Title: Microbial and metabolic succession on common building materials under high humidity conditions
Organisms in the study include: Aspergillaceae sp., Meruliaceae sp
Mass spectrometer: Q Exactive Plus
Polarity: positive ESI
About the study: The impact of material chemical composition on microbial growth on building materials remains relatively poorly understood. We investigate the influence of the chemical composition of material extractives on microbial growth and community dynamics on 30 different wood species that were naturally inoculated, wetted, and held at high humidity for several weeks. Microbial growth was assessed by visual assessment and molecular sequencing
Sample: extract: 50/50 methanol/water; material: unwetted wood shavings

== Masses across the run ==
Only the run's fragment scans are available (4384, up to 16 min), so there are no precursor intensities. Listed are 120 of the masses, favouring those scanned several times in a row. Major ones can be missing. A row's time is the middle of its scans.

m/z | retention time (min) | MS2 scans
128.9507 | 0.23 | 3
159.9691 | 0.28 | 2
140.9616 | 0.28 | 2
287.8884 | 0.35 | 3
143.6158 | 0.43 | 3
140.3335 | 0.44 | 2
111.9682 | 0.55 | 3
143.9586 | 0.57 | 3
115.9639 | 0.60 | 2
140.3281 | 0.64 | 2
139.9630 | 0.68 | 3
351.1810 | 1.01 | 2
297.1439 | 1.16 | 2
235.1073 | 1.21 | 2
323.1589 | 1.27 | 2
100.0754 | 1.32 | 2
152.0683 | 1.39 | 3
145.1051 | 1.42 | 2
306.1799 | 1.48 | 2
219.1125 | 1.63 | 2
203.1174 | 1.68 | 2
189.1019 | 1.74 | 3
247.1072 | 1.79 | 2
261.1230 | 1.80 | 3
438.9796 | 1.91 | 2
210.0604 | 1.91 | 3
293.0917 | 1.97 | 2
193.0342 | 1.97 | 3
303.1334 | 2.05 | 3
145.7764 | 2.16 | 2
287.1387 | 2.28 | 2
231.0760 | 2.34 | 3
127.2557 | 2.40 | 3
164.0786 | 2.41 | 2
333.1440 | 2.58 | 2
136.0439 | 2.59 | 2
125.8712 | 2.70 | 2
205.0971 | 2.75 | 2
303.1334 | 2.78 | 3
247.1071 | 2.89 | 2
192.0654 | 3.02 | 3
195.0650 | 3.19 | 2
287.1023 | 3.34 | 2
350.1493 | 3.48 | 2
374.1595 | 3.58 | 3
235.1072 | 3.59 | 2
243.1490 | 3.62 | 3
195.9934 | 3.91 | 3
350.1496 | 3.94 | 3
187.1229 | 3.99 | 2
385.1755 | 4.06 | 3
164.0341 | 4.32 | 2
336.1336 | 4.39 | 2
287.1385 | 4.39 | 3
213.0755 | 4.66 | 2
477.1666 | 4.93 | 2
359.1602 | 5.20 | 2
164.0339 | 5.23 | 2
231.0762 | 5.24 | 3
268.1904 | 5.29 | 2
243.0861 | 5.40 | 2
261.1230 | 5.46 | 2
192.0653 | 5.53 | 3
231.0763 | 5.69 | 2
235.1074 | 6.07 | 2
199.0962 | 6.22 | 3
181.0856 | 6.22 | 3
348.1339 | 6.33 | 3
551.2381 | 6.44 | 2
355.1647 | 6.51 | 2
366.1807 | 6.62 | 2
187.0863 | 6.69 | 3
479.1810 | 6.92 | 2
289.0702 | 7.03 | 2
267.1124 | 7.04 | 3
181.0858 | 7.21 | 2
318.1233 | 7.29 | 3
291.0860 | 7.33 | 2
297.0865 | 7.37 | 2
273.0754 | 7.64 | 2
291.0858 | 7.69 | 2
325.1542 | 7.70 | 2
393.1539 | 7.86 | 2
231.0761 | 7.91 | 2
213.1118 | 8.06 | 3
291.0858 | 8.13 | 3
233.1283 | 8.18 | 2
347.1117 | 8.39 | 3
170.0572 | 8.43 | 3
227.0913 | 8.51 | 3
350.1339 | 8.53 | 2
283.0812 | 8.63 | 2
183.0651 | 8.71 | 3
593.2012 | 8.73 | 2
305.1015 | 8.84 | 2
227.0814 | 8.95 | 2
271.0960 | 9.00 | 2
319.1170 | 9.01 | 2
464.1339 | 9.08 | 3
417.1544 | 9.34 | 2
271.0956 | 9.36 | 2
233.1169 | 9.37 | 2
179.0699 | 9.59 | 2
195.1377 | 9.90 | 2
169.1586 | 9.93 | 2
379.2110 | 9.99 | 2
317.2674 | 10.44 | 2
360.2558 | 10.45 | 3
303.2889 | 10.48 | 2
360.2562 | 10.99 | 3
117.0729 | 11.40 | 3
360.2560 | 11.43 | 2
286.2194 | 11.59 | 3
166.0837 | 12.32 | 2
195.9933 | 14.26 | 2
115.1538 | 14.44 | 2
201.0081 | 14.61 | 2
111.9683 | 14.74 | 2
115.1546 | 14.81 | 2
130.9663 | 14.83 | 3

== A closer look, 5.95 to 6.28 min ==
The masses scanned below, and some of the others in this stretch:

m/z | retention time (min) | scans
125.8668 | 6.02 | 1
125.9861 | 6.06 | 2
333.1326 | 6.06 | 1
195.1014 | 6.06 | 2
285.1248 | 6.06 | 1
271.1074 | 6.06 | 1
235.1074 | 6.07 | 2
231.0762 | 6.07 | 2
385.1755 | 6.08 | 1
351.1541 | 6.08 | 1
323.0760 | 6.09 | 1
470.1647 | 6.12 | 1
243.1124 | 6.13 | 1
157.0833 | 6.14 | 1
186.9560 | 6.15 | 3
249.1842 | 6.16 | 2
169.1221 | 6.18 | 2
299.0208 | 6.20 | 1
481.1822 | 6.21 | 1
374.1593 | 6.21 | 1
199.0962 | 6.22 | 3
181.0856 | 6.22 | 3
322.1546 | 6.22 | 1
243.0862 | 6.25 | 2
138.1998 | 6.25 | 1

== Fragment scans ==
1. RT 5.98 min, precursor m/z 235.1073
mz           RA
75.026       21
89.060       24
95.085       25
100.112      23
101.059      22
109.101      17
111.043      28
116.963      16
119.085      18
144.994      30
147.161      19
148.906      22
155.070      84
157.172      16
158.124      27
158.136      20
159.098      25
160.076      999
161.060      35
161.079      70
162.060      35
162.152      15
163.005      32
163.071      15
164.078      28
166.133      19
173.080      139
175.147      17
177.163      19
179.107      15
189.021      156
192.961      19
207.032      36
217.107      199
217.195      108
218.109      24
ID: Ion C12H15N2O3+, likely [M+H]+ of C12H14N2O3; structure open.
Fragment ions: 155.070 C8H11O3+ (loss of C4H4N2); 160.076 C10H10NO+ (loss of C2H5NO2)

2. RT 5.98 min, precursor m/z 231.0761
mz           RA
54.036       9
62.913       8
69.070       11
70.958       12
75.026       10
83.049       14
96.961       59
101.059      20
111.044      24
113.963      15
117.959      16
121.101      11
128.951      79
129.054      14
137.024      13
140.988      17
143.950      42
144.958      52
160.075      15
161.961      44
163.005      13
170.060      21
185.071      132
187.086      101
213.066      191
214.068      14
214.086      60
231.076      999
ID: Composition C12H11N2O3+; not identified further.
Fragment ions: 83.049 C5H7O+ (loss of C7H4N2O2); 111.044 C6H7O2+ (loss of C6H4N2O); 160.075 C10H10NO+ (loss of C2HNO2); 170.060 C11H8NO+ (loss of CH3NO2); 185.071 C11H9N2O+ (loss of CH2O2); 187.086 C11H11N2O+ (loss of CO2); 213.066 C12H9N2O2+ (loss of H2O); 231.076 C12H11N2O3+ (precursor)

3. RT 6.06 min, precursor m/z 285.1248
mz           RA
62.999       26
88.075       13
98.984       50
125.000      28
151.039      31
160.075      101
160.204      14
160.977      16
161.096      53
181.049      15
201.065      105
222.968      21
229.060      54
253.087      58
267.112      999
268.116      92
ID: Ion C16H17N2O3+, likely [M+H]+ of C16H16N2O3; structure open.
Fragment ions: 160.075 C10H10NO+ (loss of C6H7NO2); 161.096 C11H13O+ (loss of C5H4N2O2); 201.065 C11H9N2O2+ (loss of C5H8O); 229.060 C12H9N2O3+ (loss of C4H8); 267.112 C16H15N2O2+ (loss of H2O)

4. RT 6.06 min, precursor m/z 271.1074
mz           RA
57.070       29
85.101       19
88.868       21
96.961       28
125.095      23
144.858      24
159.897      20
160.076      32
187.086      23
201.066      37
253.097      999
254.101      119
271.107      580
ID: Ion C15H15N2O3+, likely [M+H]+ of C15H14N2O3; structure open.
Fragment ions: 253.097 C15H13N2O2+ (loss of H2O); 271.107 C15H15N2O3+ (precursor)
Chance of each structure for C15H14N2O3 [M+H]+: O=C(NCCc1c[nH]c2ccc(O)cc12)c1ccco1 (in silico): 14%; Cn1c2c(c(=O)c3ccccc31)C(=O)N1CCCC21O: 6%; other: 80%

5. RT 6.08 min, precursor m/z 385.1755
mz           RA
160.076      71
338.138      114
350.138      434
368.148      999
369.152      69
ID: Composition C21H25N2O5+; not identified further.
Fragment ions: 160.076 C10H10NO+; 338.138 C20H20NO4+ (loss of CH5NO); 350.138 C21H20NO4+ (loss of H2O + NH3); 368.148 C21H22NO5+ (loss of NH3)

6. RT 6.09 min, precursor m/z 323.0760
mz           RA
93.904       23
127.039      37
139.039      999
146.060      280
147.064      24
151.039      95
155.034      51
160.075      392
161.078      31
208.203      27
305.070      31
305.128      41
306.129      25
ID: Ion C15H15O8+, likely [M+H]+ of C15H14O8; structure open.
Fragment ions: 139.039 C7H7O3+ (loss of C8H8O5); 151.039 C8H7O3+ (loss of C7H8O5); 155.034 C7H7O4+ (loss of C8H8O4)
Chance of each structure for C15H14O8 [M+H]+: Leucodelphinidin, Oc1cc(O)c2c(c1)OC(c1cc(O)c(O)c(O)c1)C(O)C2O: 38%; O=C(O)CC1OC(=O)C=C1C1Oc2cc(O)cc(O)c2CC1O: 11%; Oc1cc(O)c(C2Oc3cc(O)cc(O)c3C(O)C2O)c(O)c1: 7%; O=C1C=C(C2Oc3cc(O)cc(O)c3CC2O)CC(C(=O)O)O1: 5%; other: 39%

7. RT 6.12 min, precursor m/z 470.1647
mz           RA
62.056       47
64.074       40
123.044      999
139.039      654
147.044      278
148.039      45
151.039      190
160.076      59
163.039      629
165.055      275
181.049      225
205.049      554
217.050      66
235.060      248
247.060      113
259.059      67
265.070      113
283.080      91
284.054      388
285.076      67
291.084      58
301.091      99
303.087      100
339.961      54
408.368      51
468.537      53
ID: Ion C21H28NO11+, likely [M+NH4]+ of C21H24O11; structure open. Class: Flavonoids.
Fragment ions: 123.044 C7H7O2+; 139.039 C7H7O3+; 147.044 C9H7O2+; 151.039 C8H7O3+; 160.076 C10H10NO+; 163.039 C9H7O3+; 165.055 C9H9O3+; 181.049 C9H9O4+; 205.049 C11H9O4+; 217.050 C12H9O4+; 235.060 C12H11O5+; 247.060 C13H11O5+; 259.059 C14H11O5+; 265.070 C13H13O6+; 283.080 C13H15O7+ (loss of C8H13NO4); 301.091 C13H17O8+ (loss of C8H11NO3); 303.087 C16H15O6+ (loss of C5H13NO5)

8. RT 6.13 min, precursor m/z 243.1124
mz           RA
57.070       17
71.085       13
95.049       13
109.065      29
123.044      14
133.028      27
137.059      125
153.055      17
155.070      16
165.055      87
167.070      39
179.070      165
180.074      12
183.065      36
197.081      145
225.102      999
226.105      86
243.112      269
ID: Ion C14H15N2O2+, likely [M+H]+ of C14H14N2O2; structure open.
Fragment ions: 137.059 C8H9O2+ (loss of C6H6N2); 225.102 C14H13N2O+ (loss of H2O); 243.112 C14H15N2O2+ (precursor)
Chance of each structure for C14H14N2O2 [M+H]+: nixylic acid, Cc1cccc(Nc2ncccc2C(=O)O)c1C: 10%; other: 90%

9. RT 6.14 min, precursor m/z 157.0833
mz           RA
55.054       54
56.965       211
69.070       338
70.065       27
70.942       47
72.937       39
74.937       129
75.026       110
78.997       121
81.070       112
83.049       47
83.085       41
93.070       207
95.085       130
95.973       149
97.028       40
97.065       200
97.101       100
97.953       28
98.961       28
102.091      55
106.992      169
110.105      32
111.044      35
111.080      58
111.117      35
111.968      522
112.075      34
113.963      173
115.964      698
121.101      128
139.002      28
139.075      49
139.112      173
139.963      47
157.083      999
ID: Composition C6H14NaO3+; not identified further. Another ion of the same compound would help confirm this. Much of the strong signal is not assigned to this ion.

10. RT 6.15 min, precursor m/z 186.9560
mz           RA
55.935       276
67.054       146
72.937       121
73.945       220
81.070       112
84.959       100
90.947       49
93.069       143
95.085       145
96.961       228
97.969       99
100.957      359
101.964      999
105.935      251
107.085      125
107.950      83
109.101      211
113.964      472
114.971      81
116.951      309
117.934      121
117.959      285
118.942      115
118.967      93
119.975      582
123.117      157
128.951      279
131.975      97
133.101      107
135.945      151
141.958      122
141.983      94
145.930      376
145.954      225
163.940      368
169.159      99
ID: Likely inorganic or metal-containing ion.

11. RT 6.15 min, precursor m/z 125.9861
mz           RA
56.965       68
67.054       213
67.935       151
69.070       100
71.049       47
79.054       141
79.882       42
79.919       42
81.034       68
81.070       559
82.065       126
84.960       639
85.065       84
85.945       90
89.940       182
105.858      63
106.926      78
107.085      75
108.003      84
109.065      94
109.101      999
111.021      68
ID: No confident formula. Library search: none.

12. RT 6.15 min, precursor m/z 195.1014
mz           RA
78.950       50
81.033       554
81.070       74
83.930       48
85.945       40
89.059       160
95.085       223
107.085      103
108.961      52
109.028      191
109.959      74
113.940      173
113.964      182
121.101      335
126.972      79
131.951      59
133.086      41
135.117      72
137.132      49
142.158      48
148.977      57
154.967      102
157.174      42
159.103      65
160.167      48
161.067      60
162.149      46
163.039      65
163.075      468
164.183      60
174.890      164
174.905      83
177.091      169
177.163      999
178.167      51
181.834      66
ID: Ion C11H15O3+, likely [M+H]+ of C11H14O3; structure open.
Fragment ions: 81.033 C5H5O+ (loss of C6H10O2); 81.070 C6H9+ (loss of C5H6O3); 95.085 C7H11+ (loss of C4H4O3); 107.085 C8H11+ (loss of C3H4O3); 109.028 C6H5O2+ (loss of C5H10O); 121.101 C9H13+ (loss of C2H2O3); 163.075 C10H11O2+ (loss of CH4O); 177.091 C11H13O2+ (loss of H2O)

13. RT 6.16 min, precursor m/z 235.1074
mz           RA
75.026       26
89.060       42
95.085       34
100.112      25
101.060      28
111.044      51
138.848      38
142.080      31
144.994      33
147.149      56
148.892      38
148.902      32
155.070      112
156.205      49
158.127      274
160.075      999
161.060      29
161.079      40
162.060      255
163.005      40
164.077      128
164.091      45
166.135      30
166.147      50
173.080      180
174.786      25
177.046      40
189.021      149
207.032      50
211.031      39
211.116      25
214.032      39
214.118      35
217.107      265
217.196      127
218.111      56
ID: Ion C12H15N2O3+, likely [M+H]+ of C12H14N2O3; structure open.

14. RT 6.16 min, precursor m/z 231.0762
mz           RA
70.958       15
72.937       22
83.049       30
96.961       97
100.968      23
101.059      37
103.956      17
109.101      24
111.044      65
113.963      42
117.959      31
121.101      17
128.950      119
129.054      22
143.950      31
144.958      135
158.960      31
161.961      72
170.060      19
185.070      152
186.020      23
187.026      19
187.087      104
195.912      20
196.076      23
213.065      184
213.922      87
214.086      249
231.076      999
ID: Composition C12H11N2O3+; not identified further.

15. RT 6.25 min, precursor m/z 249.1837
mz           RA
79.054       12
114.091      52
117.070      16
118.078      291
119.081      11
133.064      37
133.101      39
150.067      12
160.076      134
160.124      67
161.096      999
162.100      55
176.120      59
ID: Ion C16H25O2+, likely [M+H]+ of C16H24O2; structure open.
Fragment ions: 118.078 C9H10+•; 161.096 C11H13O+ (loss of C5H12O)

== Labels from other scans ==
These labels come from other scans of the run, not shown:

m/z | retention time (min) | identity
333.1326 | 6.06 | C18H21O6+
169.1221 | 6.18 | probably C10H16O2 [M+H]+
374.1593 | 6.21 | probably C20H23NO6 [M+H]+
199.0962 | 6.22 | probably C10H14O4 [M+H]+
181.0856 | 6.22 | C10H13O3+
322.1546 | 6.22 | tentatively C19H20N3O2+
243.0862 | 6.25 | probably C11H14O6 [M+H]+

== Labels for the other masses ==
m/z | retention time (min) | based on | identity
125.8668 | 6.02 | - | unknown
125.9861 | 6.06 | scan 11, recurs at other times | unknown (perhaps background, or a peak's tail)
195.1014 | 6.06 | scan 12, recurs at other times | probably C11H14O3 [M+H]+ (perhaps background, or a peak's tail)
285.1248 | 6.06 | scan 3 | probably C16H16N2O3 [M+H]+
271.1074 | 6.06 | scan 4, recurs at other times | probably C15H14N2O3 [M+H]+ (perhaps background, or a peak's tail)
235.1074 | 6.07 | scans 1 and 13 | probably C12H14N2O3 [M+H]+
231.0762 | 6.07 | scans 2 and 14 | C12H11N2O3+
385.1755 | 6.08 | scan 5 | C21H25N2O5+
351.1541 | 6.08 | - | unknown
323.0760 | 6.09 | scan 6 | probably C15H14O8 [M+H]+
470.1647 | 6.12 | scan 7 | probably C21H24O11 [M+NH4]+
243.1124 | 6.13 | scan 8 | probably C14H14N2O2 [M+H]+
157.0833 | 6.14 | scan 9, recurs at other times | probably C6H14NaO3+ (the spectrum may be mixed) (perhaps background, or a peak's tail)
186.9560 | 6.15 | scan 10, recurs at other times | probably an inorganic or metal-containing ion (perhaps background, or a peak's tail)
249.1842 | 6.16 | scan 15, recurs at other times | probably C16H24O2 [M+H]+ (perhaps background, or a peak's tail)
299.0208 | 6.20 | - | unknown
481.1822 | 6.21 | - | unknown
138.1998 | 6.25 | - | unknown